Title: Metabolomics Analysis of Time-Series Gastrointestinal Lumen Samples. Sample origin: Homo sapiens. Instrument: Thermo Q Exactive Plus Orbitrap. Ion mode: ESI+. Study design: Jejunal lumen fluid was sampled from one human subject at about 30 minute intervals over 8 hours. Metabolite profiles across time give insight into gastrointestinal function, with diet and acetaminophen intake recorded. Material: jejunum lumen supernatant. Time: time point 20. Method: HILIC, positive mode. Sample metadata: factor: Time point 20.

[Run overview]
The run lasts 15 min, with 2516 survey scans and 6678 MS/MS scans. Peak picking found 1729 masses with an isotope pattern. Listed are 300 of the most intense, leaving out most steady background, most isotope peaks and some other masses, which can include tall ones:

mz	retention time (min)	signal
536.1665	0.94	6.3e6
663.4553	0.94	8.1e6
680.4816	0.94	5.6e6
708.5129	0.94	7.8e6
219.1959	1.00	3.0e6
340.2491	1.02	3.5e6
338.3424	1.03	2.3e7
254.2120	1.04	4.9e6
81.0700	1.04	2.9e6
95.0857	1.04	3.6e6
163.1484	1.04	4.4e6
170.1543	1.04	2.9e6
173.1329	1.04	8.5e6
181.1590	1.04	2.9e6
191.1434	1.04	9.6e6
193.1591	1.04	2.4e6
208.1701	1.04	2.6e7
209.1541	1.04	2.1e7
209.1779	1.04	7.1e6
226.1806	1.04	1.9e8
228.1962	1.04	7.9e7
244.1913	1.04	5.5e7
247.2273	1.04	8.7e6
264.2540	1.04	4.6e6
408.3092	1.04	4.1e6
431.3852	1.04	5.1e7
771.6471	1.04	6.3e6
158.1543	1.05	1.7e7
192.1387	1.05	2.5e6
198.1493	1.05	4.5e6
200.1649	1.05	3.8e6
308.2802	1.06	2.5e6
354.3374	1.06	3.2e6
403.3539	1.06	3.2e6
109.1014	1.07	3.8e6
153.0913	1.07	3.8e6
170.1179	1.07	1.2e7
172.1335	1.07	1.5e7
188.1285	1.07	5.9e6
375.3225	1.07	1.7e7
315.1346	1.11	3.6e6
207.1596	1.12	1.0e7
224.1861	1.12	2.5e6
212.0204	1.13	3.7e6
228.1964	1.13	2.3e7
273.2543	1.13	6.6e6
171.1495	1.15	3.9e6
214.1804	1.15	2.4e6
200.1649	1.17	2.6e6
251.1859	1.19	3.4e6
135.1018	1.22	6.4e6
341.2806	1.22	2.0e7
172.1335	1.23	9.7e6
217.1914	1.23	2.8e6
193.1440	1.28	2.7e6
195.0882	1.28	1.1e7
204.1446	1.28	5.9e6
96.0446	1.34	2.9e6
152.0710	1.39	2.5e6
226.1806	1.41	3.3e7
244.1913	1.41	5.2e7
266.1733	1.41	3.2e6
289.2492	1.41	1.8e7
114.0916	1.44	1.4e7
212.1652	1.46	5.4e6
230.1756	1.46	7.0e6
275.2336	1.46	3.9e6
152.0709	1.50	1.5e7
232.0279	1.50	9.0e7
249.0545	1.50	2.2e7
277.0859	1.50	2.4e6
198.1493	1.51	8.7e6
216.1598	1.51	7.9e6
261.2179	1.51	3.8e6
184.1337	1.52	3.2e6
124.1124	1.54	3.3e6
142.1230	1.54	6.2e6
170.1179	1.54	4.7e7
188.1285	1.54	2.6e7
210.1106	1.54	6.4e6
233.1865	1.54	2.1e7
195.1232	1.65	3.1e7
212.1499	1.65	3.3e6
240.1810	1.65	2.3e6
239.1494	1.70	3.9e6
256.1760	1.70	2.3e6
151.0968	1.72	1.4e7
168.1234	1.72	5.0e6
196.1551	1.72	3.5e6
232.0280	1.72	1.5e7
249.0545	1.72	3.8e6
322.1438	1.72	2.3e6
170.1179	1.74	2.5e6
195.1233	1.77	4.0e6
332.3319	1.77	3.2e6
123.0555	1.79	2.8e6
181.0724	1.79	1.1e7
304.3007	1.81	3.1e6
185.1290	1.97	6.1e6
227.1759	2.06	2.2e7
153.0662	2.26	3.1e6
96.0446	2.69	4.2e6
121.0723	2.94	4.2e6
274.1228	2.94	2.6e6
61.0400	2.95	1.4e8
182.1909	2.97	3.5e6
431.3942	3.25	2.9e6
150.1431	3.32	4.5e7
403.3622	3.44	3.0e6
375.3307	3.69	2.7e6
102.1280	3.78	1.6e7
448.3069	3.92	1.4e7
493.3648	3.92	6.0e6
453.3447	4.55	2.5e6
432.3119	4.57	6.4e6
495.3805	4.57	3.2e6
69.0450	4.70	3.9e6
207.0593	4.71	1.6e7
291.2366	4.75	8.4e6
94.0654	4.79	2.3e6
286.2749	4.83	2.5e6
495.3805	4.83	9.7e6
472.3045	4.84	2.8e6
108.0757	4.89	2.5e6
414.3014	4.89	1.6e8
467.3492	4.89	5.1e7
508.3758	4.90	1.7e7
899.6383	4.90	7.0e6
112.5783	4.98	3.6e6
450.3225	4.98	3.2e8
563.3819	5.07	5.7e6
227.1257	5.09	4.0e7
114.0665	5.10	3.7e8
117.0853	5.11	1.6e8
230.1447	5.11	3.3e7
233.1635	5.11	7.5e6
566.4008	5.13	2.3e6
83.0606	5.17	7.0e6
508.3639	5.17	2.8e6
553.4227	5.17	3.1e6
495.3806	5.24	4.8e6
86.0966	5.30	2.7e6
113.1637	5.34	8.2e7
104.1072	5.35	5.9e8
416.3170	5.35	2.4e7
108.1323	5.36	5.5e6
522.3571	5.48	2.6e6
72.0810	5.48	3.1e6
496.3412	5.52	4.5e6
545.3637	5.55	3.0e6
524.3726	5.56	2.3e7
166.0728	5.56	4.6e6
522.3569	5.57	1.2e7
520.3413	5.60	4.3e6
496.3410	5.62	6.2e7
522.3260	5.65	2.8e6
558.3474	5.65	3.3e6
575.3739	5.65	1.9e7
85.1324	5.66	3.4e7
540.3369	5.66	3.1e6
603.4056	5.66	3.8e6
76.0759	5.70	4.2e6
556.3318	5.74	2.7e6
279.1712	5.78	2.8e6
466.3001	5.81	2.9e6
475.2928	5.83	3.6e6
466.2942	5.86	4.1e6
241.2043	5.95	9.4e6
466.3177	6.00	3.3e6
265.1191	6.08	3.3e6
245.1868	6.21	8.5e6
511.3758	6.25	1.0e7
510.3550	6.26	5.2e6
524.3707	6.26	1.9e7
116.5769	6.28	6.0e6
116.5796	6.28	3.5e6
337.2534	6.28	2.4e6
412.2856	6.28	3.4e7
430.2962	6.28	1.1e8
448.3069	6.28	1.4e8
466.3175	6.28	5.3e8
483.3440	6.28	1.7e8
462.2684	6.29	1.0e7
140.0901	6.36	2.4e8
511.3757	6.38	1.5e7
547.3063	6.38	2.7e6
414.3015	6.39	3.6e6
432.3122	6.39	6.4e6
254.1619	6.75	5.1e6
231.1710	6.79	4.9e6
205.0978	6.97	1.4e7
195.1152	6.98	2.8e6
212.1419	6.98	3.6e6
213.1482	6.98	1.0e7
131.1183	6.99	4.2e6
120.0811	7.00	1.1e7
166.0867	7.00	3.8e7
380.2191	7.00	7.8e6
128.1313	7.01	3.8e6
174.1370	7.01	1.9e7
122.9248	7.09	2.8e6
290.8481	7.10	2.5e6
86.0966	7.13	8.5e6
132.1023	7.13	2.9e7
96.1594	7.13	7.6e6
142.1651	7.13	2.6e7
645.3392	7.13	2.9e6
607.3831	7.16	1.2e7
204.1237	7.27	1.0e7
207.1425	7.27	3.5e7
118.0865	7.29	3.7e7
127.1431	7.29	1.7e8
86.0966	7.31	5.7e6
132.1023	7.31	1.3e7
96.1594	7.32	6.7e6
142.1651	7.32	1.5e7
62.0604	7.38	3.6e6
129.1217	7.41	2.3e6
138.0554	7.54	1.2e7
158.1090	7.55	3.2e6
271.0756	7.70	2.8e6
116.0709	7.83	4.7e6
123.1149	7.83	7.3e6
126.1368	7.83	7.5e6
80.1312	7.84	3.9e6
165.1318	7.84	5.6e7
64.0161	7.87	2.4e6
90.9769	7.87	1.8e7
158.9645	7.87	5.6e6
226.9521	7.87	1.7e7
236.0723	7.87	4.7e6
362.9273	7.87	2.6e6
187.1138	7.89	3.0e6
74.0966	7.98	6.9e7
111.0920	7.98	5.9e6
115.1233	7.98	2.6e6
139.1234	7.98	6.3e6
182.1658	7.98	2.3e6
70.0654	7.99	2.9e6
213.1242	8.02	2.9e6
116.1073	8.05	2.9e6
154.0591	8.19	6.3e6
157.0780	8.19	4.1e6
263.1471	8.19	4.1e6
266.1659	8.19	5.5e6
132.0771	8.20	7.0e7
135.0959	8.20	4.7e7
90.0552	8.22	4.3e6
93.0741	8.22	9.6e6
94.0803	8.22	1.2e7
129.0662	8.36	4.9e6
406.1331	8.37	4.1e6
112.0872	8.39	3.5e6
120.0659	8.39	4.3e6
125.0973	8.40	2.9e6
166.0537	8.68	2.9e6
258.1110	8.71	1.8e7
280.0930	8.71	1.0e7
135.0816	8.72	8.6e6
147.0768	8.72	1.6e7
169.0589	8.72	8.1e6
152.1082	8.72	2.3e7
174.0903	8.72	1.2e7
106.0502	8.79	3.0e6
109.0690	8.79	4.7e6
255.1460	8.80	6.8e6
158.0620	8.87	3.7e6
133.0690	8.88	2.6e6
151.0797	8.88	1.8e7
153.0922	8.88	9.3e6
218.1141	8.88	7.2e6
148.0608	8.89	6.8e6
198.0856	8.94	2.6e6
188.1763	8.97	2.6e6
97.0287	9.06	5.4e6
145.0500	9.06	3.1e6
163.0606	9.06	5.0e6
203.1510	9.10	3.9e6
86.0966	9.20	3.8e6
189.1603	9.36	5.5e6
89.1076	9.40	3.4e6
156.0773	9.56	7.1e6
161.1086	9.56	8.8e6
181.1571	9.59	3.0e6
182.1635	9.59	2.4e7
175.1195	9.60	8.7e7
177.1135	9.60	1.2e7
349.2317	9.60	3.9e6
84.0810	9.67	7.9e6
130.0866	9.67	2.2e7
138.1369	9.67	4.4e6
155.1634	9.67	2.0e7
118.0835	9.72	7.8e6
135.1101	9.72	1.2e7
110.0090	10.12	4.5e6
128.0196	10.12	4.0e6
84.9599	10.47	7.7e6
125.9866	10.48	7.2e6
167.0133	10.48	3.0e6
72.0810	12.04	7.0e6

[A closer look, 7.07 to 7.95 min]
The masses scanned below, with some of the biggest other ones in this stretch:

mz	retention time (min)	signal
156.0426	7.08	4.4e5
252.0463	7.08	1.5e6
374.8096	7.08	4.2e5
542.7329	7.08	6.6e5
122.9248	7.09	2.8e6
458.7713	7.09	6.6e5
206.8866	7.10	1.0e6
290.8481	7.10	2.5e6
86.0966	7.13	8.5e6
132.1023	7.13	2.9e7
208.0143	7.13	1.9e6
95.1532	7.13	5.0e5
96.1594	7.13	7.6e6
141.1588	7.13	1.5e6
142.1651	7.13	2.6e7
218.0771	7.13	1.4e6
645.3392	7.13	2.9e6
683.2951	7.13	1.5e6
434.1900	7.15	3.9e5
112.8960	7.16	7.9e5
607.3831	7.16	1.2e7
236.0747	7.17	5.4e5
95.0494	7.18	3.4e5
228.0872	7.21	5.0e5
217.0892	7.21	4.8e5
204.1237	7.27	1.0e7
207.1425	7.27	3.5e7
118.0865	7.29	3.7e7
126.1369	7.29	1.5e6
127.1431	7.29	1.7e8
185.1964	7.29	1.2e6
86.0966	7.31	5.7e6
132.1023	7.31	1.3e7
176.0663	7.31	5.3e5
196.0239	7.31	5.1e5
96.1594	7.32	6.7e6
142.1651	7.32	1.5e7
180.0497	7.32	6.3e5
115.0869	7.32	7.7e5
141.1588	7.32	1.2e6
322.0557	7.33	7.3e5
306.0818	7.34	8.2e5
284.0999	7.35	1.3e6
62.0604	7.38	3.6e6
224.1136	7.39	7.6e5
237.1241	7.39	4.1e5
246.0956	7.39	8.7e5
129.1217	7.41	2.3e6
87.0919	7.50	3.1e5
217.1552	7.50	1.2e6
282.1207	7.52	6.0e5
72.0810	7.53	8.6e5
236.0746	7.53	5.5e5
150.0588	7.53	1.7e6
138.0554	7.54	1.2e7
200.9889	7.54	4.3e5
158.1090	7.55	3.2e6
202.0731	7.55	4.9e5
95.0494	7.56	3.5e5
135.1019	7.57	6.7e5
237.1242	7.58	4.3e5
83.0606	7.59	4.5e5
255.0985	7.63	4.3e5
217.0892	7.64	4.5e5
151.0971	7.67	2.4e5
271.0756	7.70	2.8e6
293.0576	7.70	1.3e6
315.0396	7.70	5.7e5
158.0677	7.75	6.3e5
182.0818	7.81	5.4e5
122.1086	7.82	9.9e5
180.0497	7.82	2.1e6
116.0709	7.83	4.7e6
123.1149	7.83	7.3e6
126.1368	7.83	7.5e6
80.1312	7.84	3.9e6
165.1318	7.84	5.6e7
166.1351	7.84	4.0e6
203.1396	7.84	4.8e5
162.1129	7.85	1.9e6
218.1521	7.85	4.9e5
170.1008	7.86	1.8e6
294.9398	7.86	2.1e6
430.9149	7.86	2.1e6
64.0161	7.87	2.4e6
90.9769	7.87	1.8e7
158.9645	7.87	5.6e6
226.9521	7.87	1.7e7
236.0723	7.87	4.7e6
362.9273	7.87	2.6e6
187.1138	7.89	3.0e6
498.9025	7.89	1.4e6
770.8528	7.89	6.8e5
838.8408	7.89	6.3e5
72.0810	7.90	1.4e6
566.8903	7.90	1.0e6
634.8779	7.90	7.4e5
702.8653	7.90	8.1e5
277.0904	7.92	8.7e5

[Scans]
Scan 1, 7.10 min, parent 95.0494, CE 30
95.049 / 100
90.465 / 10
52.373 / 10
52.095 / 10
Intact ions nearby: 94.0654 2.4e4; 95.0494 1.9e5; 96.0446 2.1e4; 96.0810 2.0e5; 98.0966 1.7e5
Tentative composition C6H7O+. This scan alone may not settle the call.

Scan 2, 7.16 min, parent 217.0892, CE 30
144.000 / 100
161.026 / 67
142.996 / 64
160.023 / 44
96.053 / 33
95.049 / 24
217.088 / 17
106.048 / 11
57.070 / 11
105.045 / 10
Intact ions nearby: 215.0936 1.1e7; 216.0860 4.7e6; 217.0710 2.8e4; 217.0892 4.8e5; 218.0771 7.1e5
Reads as magnesium adduct ion (MgC4H16N3O4Na+).

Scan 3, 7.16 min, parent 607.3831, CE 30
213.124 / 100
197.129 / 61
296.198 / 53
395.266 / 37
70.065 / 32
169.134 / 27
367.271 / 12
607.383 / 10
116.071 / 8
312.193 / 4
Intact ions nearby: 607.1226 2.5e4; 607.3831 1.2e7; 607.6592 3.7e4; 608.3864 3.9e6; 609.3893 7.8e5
Tentatively CC(C)C(NC(=O)C1CCCN1)C(=O)NC(C(=O)NC(C(=O)N1CCCC1C(=O)N1CCCC1C(=O)O)C(C)C)C(C)C or a related isomer (C30H50N6O7, [M+H]+). Likely class: Polypeptides.

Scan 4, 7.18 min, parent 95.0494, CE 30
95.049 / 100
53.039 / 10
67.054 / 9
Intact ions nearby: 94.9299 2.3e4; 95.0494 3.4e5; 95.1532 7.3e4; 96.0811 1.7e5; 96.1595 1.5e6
Precursor loses CO to 67.054, C2H2O to 53.039. Ion C6H7O+, likely [M+H]+ of C6H6O; structure open.
Ranked candidates for C6H6O [M+H]+: Phenol, Oc1ccccc1: 41%; bicyclo[2.2.0]hex-5-en-2-one, O=C1CC2C=CC12: 4%; something else: 55%

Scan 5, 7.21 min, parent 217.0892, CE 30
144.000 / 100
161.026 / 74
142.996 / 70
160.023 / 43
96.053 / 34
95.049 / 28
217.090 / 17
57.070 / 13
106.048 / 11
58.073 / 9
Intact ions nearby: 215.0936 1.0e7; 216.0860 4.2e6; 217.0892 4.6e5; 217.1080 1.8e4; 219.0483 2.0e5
Reads as magnesium adduct ion (MgC4H16N3O4Na+).

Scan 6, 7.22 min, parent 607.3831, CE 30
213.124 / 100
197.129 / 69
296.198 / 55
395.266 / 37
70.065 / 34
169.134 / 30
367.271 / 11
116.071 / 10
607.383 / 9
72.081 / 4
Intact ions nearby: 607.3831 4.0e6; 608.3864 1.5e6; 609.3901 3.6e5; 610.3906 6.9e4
Tentatively CC(C)C(NC(=O)C1CCCN1)C(=O)NC(C(=O)NC(C(=O)N1CCCC1C(=O)N1CCCC1C(=O)O)C(C)C)C(C)C or a related isomer (C30H50N6O7, [M+H]+). Likely class: Polypeptides.

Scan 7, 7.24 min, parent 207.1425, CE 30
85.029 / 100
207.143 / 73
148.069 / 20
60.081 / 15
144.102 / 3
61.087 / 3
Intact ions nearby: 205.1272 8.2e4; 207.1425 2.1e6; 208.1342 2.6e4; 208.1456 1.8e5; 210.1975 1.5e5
Precursor loses C3H9N to 148.069.

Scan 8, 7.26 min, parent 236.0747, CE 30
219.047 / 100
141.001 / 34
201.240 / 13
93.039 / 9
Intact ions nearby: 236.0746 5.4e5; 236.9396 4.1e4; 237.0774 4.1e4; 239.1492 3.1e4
Precursor loses NH3 to 219.047. Tentative composition C12H14NO2S+.

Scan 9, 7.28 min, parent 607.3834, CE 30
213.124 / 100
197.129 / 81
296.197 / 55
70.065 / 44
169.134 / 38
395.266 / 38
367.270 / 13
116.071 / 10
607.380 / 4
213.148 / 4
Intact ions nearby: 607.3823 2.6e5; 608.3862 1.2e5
Tentatively CC(C)C(NC(=O)C1CCCN1)C(=O)NC(C(=O)NC(C(=O)N1CCCC1C(=O)N1CCCC1C(=O)O)C(C)C)C(C)C or a related isomer (C30H50N6O7, [M+H]+). Likely class: Polypeptides.

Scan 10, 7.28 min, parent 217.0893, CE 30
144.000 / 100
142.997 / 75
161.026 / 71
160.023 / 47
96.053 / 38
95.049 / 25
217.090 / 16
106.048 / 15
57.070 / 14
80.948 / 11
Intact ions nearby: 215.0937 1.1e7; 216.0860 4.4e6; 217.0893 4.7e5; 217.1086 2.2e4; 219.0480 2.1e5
Precursor loses C4H8 to 161.026. Low-mass fragments fit 95.049 C6H7O+, 57.070 C4H9+.

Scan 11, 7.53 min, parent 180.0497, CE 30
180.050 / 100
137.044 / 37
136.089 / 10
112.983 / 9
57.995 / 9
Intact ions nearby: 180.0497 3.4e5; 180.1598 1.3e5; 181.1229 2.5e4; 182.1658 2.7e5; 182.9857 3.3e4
Precursor loses HNCO to 137.044. Ion C4H7N5NaO2+, likely [M+Na]+ of C4H7N5O2; structure open. This scan alone may not settle the call.

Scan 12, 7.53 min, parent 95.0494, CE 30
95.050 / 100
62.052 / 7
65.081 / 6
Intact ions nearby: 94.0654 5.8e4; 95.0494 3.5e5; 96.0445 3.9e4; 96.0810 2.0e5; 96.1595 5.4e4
Composition C6H7O+; not identified further. This scan alone may not settle the call.

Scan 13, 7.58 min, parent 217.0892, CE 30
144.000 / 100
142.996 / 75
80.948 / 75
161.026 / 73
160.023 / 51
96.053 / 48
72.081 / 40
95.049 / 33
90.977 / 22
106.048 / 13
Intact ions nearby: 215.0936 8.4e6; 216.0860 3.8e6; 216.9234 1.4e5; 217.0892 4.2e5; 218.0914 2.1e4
Precursor loses C4H8 to 161.026. Low-mass fragments fit 95.049 C6H7O+.

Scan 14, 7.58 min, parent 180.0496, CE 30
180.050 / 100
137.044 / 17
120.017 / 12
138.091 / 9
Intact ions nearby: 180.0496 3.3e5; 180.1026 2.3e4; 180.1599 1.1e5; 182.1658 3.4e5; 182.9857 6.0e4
Precursor loses HNCO to 137.044. Ion C4H7N5NaO2+, likely [M+Na]+ of C4H7N5O2; structure open.

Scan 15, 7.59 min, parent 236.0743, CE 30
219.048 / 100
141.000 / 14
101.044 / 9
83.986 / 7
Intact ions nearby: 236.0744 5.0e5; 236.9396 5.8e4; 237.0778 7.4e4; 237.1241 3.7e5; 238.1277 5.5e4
Precursor loses NH3 to 219.048. Tentative composition C12H14NO2S+.

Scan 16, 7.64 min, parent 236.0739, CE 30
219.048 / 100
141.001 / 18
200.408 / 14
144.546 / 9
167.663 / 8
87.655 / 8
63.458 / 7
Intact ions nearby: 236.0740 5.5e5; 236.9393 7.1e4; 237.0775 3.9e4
Precursor loses NH3 to 219.048. [M+NH4]+ of C12H10O2S, probably Diphenylsulfone, O=S(=O)(c1ccccc1)c1ccccc1. Likely class: Benzene and substituted derivatives. This scan alone may not settle the call.
Ranked candidates for C12H10O2S [M+NH4]+: Diphenylsulfone, O=S(=O)(c1ccccc1)c1ccccc1: 87%; something else: 13%

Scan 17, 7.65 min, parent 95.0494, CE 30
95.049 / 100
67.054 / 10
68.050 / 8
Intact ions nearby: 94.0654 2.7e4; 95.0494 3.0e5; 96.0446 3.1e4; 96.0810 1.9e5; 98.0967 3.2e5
Precursor loses CO to 67.054. Tentative composition C6H7O+.

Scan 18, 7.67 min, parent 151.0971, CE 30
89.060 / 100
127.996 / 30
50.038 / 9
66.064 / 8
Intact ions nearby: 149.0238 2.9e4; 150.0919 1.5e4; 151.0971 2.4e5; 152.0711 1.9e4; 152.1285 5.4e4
Ion C6H15O4+, likely [M+H]+ of C6H14O4; structure open.
Ranked candidates for C6H14O4 [M+H]+: Triethylene glycol, OCCOCCOCCO: 41%; something else: 59%

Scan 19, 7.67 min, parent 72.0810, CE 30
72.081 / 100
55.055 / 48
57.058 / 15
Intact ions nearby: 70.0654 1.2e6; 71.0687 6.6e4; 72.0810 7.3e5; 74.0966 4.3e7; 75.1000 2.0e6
Precursor loses NH3 to 55.055. Tentative composition C4H10N+.

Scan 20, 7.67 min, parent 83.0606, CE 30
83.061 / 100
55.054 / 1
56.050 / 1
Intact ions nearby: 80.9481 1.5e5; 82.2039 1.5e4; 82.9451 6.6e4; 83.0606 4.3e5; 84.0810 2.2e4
Precursor loses HCN to 56.050. Ion C4H7N2+, likely [M+H]+ of C4H6N2; structure open.

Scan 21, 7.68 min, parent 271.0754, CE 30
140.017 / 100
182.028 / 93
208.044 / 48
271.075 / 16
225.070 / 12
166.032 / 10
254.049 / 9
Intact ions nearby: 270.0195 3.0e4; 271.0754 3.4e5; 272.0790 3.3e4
Precursor loses CH2O2 to 225.070. [M+H]+ of C11H14N2O4S, probably 3-(Cystein-S-yl)paracetamol, CC(=O)Nc1ccc(O)c(SCC(N)C(=O)O)c1. Likely class: Carboxylic acids and derivatives.
Ranked candidates for C11H14N2O4S [M+H]+: 3-(Cystein-S-yl)paracetamol, CC(=O)Nc1ccc(O)c(SCC(N)C(=O)O)c1: 74%; CC(=O)Nc1ccc(O)cc1SCC(N)C(=O)O: 4%; something else: 22%

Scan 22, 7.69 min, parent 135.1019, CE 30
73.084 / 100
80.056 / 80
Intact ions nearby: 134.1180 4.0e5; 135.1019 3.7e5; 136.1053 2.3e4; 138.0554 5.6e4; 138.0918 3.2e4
Tentative composition C6H15O3+. This scan alone may not settle the call. Some main peaks are unassigned, so the spectrum may be mixed.

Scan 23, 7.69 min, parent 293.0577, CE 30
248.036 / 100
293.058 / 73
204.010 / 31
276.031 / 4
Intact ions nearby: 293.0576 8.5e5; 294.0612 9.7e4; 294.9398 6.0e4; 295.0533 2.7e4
Appears at about the same time as scan 21, and the two masses fit one molecule, C11H14N2O4S, as [M+H]+ there and [M+Na]+ here. Precursor loses CH3NO to 248.036. [M+Na]+ of C11H14N2O4S, probably 3-(Cystein-S-yl)paracetamol, CC(=O)Nc1ccc(O)c(SCC(N)C(=O)O)c1.
Ranked candidates for C11H14N2O4S [M+Na]+: 3-(Cystein-S-yl)paracetamol, CC(=O)Nc1ccc(O)c(SCC(N)C(=O)O)c1: 75%; something else: 25%

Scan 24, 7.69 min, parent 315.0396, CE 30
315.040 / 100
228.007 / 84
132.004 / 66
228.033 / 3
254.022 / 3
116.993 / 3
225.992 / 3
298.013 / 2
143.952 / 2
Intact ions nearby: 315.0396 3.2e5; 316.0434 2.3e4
Appears at about the same time as scan 21, and the two masses fit one molecule, C11H14N2O4S, as [M+H]+ there and [M+2Na-H]+ here. Going by this scan only: No confident match or formula.

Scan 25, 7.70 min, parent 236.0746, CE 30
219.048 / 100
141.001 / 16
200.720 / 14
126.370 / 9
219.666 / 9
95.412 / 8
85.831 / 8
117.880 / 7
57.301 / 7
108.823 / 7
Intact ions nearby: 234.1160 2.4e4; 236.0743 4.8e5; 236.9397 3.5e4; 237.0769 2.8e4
Precursor loses NH3 to 219.048. Tentative composition C12H14NO2S+.

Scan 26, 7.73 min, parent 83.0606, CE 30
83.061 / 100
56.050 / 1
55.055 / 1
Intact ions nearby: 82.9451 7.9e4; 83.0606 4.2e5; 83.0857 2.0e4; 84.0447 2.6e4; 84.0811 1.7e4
Precursor loses HCN to 56.050. Ion C4H7N2+, likely [M+H]+ of C4H6N2; structure open.
Ranked candidates for C4H6N2 [M+H]+: Fomepizole, Cc1cn[nH]c1: 35%; 4-methylimidazole, Cc1cnc[nH]1: 5%; N-methylpyrazole, Cn1cccn1: 4%; 5-methyl-1H-pyrazole, Cc1ccn[nH]1: 3%; 1-Methylimidazole, Cn1ccnc1: 3%; something else: 50%

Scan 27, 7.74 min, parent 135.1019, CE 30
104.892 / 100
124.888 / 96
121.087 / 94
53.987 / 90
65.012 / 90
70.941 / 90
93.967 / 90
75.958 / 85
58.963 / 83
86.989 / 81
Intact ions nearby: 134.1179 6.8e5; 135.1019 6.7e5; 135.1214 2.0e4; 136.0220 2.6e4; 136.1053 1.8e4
Composition C6H15O3+; not identified further. This scan alone may not settle the call. Some main peaks are unassigned, so the spectrum may be mixed.

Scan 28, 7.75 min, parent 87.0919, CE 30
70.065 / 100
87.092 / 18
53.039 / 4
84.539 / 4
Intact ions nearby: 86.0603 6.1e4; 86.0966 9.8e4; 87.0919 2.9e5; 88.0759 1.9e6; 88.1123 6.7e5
Precursor loses NH3 to 70.065. Tentatively Piperazine, C1CNCCN1 (C4H10N2, [M+H]+). This scan alone may not settle the call.
Ranked candidates for C4H10N2 [M+H]+: Piperazine, C1CNCCN1: 64%; pyrrolidin-3-amine, NC1CCNC1: 3%; something else: 33%

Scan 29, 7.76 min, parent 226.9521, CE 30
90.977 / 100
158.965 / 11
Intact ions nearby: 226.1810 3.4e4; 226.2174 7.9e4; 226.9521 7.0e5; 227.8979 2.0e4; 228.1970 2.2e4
Likely salt cluster ion.

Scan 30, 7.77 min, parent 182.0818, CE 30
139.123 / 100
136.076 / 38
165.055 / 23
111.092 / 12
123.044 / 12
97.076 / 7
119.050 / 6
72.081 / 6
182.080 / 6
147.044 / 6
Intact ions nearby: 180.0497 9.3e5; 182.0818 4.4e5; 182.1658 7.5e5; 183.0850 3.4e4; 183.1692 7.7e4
Precursor loses CH2O2 to 136.076. Low-mass fragments fit 136.076 C8H10NO+, 123.044 C7H7O2+, 72.081 C4H10N+. Commonly read as 136.076 (tyrosine immonium), though other structures fit. The spectrum may be mixed.

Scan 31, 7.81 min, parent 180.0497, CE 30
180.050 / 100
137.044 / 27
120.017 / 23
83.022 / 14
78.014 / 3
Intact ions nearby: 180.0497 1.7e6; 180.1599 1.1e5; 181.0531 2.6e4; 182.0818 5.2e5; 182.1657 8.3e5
Precursor loses HNCO to 137.044. Ion C4H7N5NaO2+, likely [M+Na]+ of C4H7N5O2; structure open.

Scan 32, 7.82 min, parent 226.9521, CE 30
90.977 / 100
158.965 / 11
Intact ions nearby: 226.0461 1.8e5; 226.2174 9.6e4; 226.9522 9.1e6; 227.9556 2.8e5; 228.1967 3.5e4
Likely salt cluster ion.

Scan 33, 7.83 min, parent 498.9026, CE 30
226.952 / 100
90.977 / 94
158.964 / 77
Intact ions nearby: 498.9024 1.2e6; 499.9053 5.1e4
Likely salt cluster ion.

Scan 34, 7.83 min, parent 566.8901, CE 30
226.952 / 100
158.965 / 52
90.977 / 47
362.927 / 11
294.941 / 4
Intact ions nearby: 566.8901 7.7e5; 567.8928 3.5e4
Likely salt cluster ion.

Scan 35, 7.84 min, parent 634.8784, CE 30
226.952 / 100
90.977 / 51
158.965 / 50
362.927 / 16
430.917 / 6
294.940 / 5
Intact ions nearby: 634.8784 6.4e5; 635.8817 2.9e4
Likely salt cluster ion.

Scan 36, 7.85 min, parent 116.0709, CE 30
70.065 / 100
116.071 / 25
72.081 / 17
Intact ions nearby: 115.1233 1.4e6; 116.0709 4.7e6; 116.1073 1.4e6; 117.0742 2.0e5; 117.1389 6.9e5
Precursor loses CO2 to 72.081, CH2O2 to 70.065. [M+H]+ of C5H9NO2, probably Proline, O=C(O)C1CCCN1. Likely class: Carboxylic acids and derivatives.
Ranked candidates for C5H9NO2 [M+H]+: Proline, O=C(O)C1CCCN1: 86%; something else: 14%

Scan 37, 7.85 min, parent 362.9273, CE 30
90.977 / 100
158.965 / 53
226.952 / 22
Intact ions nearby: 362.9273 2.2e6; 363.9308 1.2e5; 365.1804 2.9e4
Likely salt cluster ion.

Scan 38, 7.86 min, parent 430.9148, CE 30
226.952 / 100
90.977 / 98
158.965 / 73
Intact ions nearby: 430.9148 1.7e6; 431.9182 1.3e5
Likely salt cluster ion.

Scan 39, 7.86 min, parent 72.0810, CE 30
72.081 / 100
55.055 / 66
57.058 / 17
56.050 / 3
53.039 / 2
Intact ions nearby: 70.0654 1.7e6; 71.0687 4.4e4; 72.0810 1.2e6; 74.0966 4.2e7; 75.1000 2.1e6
Precursor loses NH3 to 55.055. Composition C4H10N+; not identified further.

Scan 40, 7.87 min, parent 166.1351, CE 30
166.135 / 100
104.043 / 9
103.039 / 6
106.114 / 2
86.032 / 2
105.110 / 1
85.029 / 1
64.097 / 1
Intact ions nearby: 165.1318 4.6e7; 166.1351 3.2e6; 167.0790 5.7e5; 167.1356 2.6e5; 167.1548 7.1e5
Precursor loses C2H4O2 to 106.114.

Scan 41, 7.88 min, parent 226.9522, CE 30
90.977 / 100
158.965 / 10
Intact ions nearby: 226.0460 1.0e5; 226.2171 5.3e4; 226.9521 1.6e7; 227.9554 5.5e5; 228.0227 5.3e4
Likely salt cluster ion.

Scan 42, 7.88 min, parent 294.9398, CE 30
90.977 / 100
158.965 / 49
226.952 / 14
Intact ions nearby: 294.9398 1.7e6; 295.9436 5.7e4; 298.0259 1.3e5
Likely salt cluster ion.

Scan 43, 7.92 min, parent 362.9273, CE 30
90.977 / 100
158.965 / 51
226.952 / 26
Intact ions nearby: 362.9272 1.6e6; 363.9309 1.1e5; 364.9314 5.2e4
Likely salt cluster ion.

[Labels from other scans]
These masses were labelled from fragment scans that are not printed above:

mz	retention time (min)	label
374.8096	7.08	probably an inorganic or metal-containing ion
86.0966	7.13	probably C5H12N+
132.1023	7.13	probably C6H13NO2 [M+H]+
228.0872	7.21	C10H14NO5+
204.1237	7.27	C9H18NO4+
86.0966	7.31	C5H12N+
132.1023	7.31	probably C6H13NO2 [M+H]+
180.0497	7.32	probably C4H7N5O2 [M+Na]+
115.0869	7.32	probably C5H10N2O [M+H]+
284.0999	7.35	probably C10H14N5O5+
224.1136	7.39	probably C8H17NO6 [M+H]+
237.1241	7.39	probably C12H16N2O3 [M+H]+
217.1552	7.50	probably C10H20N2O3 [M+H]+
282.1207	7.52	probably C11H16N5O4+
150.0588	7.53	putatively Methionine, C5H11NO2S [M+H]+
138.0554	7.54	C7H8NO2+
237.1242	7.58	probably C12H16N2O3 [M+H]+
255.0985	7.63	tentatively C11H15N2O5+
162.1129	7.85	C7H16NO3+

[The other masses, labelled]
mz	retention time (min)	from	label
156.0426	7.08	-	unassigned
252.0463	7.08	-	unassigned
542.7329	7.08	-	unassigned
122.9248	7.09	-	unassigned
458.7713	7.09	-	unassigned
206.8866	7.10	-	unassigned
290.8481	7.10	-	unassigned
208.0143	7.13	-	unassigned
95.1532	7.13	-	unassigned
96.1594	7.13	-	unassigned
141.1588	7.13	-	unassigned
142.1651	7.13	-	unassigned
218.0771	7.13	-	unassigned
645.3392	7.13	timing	probably [M+K]+ of the molecule that gives 607.3831 (C30H50N6O7)
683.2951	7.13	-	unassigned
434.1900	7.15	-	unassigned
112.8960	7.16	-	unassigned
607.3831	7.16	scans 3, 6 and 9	tentatively CC(C)C(NC(=O)C1CCCN1)C(=O)NC(C(=O)NC(C(=O)N1CCCC1C(=O)N1CCCC1C(=O)O)C(C)C)C(C)C or an isomer, C30H50N6O7 [M+H]+
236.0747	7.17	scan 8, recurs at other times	tentatively C12H14NO2S+ (perhaps background, or a peak's tail)
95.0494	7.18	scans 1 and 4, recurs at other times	probably C6H6O [M+H]+ (perhaps background, or a peak's tail)
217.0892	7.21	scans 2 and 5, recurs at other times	probably a magnesium adduct ion (perhaps background, or a peak's tail)
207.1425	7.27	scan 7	unassigned
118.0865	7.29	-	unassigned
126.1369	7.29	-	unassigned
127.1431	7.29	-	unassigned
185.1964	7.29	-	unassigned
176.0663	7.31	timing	probably [M+2Na-H]+ of the molecule that gives 132.1023 (C6H13NO2)
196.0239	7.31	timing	probably [M+K]+ of the molecule that gives 180.0497 (C4H7N5O2)
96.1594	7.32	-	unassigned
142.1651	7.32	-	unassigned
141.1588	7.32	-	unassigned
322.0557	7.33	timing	probably [M+K]+ of the molecule that gives 284.0999 (C10H13N5O5)
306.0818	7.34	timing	probably [M+Na]+ of the molecule that gives 284.0999 (C10H13N5O5)
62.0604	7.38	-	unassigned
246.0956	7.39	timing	probably [M+Na]+ of the molecule that gives 224.1136 (C8H17NO6)
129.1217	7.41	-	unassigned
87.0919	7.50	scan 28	tentatively Piperazine, C4H10N2 [M+H]+
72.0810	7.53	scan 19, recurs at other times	tentatively C4H10N+ (perhaps background, or a peak's tail)
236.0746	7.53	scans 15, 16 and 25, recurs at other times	likely Diphenylsulfone, C12H10O2S [M+NH4]+, usually a lab contaminant (perhaps background, or a peak's tail)
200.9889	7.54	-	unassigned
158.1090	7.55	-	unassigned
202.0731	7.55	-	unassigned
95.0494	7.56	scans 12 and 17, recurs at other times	probably C6H7O+ (perhaps background, or a peak's tail)
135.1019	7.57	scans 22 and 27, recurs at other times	tentatively C6H15O3+ (the spectrum may be mixed) (perhaps background, or a peak's tail)
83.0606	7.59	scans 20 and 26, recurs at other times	probably C4H6N2 [M+H]+ (perhaps background, or a peak's tail)
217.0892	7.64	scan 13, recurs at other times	unassigned (perhaps background, or a peak's tail)
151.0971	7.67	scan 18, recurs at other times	probably C6H14O4 [M+H]+ (perhaps background, or a peak's tail)
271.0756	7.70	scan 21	likely 3-(Cystein-S-yl)paracetamol, C11H14N2O4S [M+H]+
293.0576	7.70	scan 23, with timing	probably [M+Na]+ of the molecule that gives 271.0756 (likely 3-(Cystein-S-yl)paracetamol)
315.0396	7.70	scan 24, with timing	probably [M+2Na-H]+ of the molecule that gives 271.0756 (likely 3-(Cystein-S-yl)paracetamol)
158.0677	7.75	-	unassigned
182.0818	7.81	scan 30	unassigned
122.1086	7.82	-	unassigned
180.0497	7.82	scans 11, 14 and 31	probably C4H7N5O2 [M+Na]+
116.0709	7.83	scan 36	likely Proline, C5H9NO2 [M+H]+
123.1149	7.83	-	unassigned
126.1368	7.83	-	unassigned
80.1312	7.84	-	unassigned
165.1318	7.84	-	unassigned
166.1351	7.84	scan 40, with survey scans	probably an isotope peak of 165.1318
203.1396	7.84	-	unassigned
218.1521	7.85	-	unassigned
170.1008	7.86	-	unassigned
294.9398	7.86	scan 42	probably a salt cluster ion
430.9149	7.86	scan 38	probably a salt cluster ion
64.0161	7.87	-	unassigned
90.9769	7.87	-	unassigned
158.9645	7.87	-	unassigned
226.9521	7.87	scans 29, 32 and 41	probably a salt cluster ion
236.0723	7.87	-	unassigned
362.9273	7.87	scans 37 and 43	probably a salt cluster ion
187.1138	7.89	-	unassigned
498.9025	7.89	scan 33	probably a salt cluster ion
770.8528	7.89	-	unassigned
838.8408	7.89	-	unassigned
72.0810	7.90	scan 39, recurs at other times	C4H10N+ (perhaps background, or a peak's tail)
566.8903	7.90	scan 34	probably a salt cluster ion
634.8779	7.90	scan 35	probably a salt cluster ion
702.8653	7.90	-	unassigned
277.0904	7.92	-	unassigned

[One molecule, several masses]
- At 7.16 min, 2 masses probably come from one molecule, tentatively CC(C)C(NC(=O)C1CCCN1)C(=O)NC(C(=O)NC(C(=O)N1CCCC1C(=O)N1CCCC1C(=O)O)C(C)C)C(C)C or an isomer (C30H50N6O7): 607.3831 [M+H]+ and 645.3392 [M+K]+.
- At 7.31 min, 2 masses probably come from one molecule, C6H13NO2: 132.1023 [M+H]+ and 176.0663 [M+2Na-H]+.
- At 7.32 min, 2 masses probably come from one molecule, C4H7N5O2: 180.0497 [M+Na]+ and 196.0239 [M+K]+.
- At 7.35 min, 3 masses probably come from one molecule, C10H13N5O5: 284.0999 [M+H]+, 306.0818 [M+Na]+ and 322.0557 [M+K]+.
- At 7.39 min, 2 masses probably come from one molecule, C8H17NO6: 224.1136 [M+H]+ and 246.0956 [M+Na]+.
- At 7.70 min, 3 masses probably come from one molecule, likely 3-(Cystein-S-yl)paracetamol (C11H14N2O4S): 271.0756 [M+H]+, 293.0576 [M+Na]+ and 315.0396 [M+2Na-H]+.